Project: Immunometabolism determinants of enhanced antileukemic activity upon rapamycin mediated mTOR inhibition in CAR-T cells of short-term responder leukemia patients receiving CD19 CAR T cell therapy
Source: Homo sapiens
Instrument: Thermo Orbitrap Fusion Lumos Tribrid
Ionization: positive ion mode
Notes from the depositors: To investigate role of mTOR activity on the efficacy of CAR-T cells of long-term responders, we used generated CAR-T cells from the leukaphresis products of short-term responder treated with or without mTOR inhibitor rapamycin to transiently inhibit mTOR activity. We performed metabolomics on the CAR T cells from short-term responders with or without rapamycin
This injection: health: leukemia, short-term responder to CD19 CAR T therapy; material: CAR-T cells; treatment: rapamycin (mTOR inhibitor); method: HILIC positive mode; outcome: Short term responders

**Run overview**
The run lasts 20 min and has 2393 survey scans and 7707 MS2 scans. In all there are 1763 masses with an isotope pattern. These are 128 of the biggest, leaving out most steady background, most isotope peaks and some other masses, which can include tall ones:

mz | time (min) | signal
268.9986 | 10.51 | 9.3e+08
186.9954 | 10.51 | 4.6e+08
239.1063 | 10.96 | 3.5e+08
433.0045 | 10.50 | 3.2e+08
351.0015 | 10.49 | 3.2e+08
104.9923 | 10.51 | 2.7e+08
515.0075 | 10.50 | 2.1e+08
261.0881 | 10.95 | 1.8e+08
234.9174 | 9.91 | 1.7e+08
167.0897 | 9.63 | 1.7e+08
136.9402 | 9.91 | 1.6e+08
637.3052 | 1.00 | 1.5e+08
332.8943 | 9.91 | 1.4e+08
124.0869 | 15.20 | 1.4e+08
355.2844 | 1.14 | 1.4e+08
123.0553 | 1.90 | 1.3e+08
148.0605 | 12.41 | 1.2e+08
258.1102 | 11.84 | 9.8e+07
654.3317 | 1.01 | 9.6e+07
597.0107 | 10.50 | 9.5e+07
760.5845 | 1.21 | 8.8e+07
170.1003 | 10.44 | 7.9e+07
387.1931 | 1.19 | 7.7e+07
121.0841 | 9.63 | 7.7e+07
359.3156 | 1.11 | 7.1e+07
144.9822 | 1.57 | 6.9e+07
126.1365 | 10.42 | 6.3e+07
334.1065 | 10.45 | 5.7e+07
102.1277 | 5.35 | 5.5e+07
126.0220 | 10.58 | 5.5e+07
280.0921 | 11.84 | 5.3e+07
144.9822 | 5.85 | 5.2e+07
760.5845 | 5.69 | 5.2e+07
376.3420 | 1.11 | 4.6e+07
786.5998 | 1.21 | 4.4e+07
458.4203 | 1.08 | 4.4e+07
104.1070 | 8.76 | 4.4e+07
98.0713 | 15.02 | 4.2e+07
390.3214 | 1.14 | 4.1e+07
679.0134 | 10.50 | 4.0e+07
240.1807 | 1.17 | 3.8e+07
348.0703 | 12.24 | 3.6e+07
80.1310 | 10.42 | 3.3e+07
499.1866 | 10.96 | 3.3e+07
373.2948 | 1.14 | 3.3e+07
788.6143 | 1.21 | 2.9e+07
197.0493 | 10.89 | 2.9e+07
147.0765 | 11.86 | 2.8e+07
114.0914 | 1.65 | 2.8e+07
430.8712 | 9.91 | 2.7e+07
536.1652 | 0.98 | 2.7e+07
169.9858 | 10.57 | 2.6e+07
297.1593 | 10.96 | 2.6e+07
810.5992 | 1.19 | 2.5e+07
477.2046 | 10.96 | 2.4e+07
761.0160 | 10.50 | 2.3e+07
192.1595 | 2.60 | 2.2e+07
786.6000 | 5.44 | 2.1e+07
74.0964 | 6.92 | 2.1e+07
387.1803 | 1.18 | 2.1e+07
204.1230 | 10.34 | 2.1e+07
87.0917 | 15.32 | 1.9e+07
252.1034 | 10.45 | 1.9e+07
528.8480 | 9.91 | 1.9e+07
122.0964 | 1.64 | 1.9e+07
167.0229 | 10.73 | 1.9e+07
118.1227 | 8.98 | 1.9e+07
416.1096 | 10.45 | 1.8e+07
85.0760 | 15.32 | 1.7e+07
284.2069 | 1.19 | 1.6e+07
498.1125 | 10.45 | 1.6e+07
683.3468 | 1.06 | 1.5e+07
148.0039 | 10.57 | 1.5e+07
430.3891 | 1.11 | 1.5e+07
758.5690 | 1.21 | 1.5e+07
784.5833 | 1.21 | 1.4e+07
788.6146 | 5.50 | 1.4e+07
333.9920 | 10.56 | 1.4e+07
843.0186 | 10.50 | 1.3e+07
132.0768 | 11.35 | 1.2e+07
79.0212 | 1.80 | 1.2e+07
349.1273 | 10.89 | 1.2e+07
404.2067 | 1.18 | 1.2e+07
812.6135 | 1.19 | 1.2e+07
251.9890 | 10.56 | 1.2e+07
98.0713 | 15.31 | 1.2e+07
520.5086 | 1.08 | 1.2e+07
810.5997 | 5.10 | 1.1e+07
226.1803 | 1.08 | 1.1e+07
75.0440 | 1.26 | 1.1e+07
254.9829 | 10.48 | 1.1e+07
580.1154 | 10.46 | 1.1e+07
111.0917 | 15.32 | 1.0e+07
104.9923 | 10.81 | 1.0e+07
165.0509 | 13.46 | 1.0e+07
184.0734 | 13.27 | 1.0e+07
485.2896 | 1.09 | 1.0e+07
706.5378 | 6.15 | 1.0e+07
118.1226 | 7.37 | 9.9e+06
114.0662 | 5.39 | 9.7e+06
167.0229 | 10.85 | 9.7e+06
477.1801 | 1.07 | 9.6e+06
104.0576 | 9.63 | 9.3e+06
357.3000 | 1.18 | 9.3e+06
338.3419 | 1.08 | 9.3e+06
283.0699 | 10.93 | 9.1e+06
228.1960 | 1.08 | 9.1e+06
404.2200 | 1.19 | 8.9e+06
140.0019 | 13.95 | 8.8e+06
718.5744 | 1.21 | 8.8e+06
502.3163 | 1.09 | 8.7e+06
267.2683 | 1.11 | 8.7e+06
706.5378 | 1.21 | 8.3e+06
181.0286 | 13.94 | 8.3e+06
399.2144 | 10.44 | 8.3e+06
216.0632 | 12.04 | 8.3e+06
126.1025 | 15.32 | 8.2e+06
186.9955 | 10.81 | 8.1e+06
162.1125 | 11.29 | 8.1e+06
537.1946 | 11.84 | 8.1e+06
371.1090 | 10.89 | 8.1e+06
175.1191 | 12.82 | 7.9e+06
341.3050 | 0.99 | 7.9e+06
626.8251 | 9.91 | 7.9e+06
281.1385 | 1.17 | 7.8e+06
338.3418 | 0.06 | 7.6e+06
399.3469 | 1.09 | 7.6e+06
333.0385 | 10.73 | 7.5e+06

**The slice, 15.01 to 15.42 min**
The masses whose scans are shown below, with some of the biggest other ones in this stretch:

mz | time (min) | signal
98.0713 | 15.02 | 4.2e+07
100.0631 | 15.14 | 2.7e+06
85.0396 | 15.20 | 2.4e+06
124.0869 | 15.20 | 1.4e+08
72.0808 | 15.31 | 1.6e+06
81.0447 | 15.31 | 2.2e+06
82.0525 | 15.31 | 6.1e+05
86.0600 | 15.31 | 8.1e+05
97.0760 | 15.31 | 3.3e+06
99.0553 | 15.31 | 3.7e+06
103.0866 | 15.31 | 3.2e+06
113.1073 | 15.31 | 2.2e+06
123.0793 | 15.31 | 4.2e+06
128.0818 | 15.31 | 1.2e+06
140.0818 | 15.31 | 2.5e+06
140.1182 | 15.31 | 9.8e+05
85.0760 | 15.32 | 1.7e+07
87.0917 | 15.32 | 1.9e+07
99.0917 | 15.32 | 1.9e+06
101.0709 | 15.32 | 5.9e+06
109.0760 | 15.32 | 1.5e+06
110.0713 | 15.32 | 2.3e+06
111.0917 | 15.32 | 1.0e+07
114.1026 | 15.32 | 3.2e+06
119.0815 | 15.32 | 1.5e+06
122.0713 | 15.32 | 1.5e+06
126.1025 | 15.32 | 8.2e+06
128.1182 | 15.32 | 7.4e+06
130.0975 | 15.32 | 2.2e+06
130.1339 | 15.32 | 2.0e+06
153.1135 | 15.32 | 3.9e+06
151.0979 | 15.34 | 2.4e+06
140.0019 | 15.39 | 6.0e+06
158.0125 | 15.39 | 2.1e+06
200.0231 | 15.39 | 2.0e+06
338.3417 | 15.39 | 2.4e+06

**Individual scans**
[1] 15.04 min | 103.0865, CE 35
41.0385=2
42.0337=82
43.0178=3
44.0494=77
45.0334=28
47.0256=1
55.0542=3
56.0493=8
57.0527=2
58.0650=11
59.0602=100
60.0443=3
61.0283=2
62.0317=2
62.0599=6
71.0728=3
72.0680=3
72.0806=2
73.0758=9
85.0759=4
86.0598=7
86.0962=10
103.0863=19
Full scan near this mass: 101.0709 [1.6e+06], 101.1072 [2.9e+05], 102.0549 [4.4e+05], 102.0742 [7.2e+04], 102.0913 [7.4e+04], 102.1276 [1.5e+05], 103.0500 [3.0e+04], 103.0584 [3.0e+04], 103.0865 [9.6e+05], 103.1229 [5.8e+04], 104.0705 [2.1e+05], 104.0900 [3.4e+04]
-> Assigned product ions: 59.0602 C2H7N2+, 44.0494 C2H6N+, 42.0337 C2H4N+. Ion C4H11N2O+, likely [M+H]+ of C4H10N2O; structure open. Class: Organonitrogen compounds.
Structure candidates for C4H10N2O [M+H]+, most likely first: N'-(2-hydroxyethyl)ethanimidamide, CC(N)=NCCO 21%; 2-(2-aminoethylideneamino)ethanol, NCC=NCCO 4%; not listed 75%

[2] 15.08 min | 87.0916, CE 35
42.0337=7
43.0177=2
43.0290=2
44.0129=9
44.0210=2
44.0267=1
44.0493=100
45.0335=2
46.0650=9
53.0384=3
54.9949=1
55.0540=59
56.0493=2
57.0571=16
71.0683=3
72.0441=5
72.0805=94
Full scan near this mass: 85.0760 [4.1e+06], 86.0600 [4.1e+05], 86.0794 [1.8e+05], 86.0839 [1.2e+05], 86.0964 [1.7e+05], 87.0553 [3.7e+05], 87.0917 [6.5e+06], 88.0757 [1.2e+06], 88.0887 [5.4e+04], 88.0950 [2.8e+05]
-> Peaks explained: 46.0650 C2H8N+, 44.0493 C2H6N+, 42.0337 C2H4N+. The ion is C4H11N2+.

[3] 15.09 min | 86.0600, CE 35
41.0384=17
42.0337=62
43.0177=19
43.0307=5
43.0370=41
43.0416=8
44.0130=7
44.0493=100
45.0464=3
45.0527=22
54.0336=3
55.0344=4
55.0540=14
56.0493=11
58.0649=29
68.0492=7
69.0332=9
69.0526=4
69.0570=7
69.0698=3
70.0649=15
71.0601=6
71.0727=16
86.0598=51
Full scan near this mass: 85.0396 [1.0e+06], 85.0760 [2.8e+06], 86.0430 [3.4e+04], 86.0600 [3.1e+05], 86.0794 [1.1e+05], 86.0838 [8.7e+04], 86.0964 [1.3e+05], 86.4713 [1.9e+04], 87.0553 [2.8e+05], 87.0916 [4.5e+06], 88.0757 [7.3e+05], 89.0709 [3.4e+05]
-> Appears at about the same time as scan 1, and the two masses fit one molecule, C4H10N2O, as [M+H]+ there and [M+H-NH3]+ here. So this ion is probably C4H8NO+.

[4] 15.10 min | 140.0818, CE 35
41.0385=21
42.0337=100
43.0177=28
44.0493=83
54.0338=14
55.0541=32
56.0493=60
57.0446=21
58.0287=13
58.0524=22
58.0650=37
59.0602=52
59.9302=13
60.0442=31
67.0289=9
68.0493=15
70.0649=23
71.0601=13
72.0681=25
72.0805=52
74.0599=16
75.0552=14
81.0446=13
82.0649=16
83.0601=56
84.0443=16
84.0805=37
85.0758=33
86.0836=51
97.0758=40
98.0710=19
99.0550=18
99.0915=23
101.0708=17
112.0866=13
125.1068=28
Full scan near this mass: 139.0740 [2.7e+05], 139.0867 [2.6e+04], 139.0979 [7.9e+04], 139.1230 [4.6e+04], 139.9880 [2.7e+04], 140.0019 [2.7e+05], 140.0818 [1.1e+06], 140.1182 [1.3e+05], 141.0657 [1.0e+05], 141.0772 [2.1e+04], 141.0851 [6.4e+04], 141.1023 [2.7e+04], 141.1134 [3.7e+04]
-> Fragment formulas: 56.0493 C3H6N+, 44.0493 C2H6N+, 42.0337 C2H4N+. Best ion formula, uncertain: C6H10N3O+.

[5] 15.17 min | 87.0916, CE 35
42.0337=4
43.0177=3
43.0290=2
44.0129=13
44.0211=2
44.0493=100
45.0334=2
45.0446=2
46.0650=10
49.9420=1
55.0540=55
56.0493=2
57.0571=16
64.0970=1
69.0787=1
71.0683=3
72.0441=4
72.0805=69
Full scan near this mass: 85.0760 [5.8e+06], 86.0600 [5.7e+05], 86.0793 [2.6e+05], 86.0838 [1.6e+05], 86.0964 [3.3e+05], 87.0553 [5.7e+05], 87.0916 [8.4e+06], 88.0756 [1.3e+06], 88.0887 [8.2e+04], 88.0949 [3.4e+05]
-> Assigned product ions: 46.0650 C2H8N+, 44.0493 C2H6N+. The ion is C4H11N2+.

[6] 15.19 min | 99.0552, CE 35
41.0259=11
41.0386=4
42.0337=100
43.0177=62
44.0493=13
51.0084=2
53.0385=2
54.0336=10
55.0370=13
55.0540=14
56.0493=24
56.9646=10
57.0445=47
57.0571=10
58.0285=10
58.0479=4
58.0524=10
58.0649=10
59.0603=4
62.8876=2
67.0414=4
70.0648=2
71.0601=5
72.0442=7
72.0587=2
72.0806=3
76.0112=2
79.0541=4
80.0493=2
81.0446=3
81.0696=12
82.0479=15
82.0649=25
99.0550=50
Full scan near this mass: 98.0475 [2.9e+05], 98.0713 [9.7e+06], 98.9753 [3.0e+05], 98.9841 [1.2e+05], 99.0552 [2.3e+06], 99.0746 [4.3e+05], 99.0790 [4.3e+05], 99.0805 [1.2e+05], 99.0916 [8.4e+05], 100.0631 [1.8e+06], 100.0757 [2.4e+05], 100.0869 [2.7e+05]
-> Appears at about the same time as scan 4, whose fragments include this mass, so it may be a piece broken off in the ion source. Going by this scan only: Fragments: 57.0445 C2H5N2+, 56.0493 C3H6N+, 43.0177 C2H3O+, 42.0337 C2H4N+. Ion C4H7N2O+, likely [M+H]+ of C4H6N2O; structure open. The spectrum may be mixed.

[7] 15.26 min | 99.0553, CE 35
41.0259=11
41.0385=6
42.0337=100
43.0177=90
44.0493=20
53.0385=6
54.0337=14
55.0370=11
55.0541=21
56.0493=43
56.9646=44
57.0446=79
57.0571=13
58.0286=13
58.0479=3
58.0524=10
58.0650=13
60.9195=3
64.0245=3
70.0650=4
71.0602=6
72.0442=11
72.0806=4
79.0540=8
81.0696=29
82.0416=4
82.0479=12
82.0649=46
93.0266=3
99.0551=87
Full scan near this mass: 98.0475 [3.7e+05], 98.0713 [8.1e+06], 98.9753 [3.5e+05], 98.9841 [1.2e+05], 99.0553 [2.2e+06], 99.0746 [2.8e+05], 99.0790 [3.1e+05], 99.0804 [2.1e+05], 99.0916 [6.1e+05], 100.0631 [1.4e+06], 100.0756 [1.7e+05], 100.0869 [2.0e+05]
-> Appears at about the same time as scan 4, whose fragments include this mass, so it may be a piece formed before the scan. From this scan alone: Peaks explained: 57.0446 C2H5N2+, 56.0493 C3H6N+, 43.0177 C2H3O+, 42.0337 C2H4N+. Ion C4H7N2O+, likely [M+H]+ of C4H6N2O; structure open.

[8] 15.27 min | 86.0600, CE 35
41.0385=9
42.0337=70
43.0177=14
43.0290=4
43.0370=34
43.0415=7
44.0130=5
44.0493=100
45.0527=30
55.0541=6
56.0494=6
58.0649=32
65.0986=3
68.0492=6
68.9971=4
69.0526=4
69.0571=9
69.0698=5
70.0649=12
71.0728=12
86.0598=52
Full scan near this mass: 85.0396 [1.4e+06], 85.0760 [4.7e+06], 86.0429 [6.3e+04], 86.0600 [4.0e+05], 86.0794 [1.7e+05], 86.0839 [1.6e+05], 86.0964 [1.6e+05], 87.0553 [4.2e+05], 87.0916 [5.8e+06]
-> This mass peaks at the same time as that of scan 1, and together they fit one molecule, C4H10N2O, as [M+H]+ there and [M+H-NH3]+ here. So this ion is probably C4H8NO+.

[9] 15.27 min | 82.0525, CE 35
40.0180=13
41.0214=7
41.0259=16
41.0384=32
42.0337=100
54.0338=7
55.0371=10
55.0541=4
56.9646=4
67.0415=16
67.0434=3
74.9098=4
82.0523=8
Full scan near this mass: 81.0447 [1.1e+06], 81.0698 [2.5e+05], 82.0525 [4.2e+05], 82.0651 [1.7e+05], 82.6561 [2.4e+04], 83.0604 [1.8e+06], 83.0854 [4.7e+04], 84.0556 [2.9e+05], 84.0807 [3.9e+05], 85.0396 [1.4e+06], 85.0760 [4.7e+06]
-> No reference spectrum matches. No confident formula. By mass alone: 54.0338 C3H4N+, 42.0337 C2H4N+, 41.0384 C3H5+, 40.0180 C2H2N+.

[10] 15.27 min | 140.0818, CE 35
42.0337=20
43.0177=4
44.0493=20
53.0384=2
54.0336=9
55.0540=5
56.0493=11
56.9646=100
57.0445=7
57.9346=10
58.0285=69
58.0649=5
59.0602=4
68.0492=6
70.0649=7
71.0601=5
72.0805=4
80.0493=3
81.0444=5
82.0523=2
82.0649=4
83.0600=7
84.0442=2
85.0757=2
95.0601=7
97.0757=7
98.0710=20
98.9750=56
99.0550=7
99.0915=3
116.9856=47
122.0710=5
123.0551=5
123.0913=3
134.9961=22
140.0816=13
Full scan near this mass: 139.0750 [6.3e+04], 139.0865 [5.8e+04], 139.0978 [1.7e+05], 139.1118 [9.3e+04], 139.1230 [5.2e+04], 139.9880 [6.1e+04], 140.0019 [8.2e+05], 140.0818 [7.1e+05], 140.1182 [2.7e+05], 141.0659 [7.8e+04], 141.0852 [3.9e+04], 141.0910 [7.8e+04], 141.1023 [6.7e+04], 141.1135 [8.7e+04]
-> Assigned product ions: 58.0285 C2H4NO+, 42.0337 C2H4N+. Ion C6H10N3O+, likely [M+H]+ of C6H9N3O; structure open. Some main peaks are unassigned, so the spectrum may be mixed. The spectrum may be mixed.

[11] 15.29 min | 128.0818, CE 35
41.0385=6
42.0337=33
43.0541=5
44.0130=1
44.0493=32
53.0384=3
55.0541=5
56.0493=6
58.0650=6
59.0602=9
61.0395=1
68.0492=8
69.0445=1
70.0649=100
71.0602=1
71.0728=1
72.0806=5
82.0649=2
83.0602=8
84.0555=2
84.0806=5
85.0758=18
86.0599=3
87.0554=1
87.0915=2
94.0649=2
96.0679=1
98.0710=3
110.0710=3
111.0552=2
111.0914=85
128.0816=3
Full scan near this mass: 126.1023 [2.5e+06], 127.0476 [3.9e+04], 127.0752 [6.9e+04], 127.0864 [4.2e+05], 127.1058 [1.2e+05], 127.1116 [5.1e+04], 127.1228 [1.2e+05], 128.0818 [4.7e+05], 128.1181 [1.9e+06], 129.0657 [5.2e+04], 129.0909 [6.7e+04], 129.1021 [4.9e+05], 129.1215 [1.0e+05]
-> Assigned ions: 70.0649 C4H8N+, 44.0493 C2H6N+, 42.0337 C2H4N+. Best ion formula, uncertain: C5H10N3O+. The spectrum may be mixed.

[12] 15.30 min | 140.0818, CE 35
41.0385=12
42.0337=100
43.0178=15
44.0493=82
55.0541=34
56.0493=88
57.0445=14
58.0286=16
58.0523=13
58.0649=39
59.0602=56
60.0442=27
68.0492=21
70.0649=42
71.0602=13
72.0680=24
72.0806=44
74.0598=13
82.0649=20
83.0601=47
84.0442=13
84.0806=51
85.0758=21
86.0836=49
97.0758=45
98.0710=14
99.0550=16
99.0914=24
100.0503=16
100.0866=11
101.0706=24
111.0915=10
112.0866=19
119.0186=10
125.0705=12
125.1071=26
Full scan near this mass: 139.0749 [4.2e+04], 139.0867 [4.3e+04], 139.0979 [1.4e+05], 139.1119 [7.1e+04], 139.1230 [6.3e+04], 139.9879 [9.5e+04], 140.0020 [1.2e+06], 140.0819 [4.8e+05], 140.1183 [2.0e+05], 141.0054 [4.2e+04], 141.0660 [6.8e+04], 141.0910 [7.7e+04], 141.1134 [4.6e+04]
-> Fragments: 84.0806 C5H10N+, 83.0601 C4H7N2+, 59.0602 C2H7N2+, 56.0493 C3H6N+, 44.0493 C2H6N+, 42.0337 C2H4N+. Best ion formula, uncertain: C6H10N3O+. The spectrum may be mixed.

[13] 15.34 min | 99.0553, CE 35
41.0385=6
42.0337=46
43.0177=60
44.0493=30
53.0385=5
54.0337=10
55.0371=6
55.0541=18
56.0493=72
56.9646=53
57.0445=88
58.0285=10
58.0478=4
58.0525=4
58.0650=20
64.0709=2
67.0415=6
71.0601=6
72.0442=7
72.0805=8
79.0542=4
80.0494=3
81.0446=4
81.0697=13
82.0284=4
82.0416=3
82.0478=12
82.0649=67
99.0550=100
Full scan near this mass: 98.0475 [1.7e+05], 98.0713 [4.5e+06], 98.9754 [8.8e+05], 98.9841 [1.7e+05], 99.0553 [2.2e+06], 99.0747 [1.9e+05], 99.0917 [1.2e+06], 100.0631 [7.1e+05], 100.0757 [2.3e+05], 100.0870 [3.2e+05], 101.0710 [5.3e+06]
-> This mass peaks at the same time as that of scan 4, which has this ion among its fragments, so it may be a piece broken off in the ion source. From this scan alone: Fragments: 57.0445 C2H5N2+, 56.0493 C3H6N+. Ion C4H7N2O+, likely [M+H]+ of C4H6N2O; structure open. The spectrum may be mixed.

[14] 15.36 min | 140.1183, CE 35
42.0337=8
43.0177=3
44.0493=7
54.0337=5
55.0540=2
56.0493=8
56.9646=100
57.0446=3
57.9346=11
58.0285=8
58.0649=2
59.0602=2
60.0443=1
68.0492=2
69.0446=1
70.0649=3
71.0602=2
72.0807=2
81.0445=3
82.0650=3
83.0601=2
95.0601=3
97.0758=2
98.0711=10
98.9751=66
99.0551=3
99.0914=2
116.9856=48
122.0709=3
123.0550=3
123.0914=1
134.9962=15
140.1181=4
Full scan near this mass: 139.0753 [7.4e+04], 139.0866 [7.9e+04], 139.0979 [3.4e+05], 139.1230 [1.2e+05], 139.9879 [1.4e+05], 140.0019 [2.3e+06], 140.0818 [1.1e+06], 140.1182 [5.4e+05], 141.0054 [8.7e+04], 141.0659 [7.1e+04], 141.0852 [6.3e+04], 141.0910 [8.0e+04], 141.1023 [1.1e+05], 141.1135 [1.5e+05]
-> The ion is C7H14N3+. Another ion of the same compound would help confirm this. Some main peaks are unassigned, so the spectrum may be mixed. The spectrum may be mixed.

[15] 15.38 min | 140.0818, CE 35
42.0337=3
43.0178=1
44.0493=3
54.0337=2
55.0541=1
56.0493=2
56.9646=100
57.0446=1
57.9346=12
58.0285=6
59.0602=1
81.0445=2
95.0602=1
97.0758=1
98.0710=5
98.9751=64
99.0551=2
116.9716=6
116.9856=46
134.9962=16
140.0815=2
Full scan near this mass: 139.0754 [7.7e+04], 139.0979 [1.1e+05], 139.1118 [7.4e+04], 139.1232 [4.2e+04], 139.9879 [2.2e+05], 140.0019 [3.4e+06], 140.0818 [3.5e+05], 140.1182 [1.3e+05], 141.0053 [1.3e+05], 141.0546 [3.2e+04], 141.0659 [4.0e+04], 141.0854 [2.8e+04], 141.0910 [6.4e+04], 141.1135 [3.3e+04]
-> Best ion formula, uncertain: C6H10N3O+. Some main peaks are unassigned, so the spectrum may be mixed. The spectrum may be mixed.

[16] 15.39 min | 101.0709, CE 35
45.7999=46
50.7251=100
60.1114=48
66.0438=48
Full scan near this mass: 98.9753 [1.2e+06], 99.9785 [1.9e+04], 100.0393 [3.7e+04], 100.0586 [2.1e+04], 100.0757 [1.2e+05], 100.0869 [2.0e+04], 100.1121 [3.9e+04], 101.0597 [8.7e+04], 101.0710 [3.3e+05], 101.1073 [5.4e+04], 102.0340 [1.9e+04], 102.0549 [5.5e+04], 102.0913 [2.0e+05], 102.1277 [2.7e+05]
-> The ion is C4H9N2O+. Another ion of the same compound would help confirm this. Some main peaks are unassigned, so the spectrum may be mixed.

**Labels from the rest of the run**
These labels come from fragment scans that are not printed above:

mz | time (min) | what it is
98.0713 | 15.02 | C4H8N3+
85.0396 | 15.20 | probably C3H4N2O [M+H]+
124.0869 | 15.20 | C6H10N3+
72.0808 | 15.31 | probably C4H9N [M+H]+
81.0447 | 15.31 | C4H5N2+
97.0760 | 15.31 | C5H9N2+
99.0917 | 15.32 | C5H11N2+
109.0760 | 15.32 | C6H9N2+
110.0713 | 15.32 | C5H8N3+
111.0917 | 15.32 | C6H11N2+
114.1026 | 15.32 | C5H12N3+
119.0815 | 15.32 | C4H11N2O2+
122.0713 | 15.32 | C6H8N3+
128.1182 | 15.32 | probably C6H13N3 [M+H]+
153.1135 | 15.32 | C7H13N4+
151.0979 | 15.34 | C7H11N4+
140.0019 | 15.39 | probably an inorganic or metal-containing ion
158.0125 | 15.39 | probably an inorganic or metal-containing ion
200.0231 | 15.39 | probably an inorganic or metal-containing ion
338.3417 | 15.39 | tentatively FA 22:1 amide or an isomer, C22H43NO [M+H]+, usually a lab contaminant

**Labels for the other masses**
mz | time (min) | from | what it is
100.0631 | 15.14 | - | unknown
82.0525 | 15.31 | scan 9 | unknown
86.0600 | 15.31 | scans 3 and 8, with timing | probably [M+H-NH3]+ of the molecule that gives 103.0866 (C4H10N2O)
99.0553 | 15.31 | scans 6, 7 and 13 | probably C4H6N2O [M+H]+ (the spectrum may be mixed)
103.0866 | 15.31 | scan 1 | probably C4H10N2O [M+H]+
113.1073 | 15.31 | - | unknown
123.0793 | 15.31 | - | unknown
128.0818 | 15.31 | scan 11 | tentatively C5H10N3O+ (the spectrum may be mixed)
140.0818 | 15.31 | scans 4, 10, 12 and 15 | probably C6H9N3O [M+H]+ (the spectrum may be mixed)
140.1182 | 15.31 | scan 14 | probably C7H14N3+ (the spectrum may be mixed)
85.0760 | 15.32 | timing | probably [M+H-H2O]+ of the molecule that gives 103.0866 (C4H10N2O)
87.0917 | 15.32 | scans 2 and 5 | probably C4H11N2+
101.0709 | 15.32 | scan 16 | probably C4H9N2O+ (the spectrum may be mixed)
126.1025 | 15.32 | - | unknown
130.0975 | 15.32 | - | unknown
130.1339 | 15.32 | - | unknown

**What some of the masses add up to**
- At 15.31 min, 3 masses probably come from one molecule, C4H10N2O: 103.0866 [M+H]+, 85.0760 [M+H-H2O]+ and 86.0600 [M+H-NH3]+.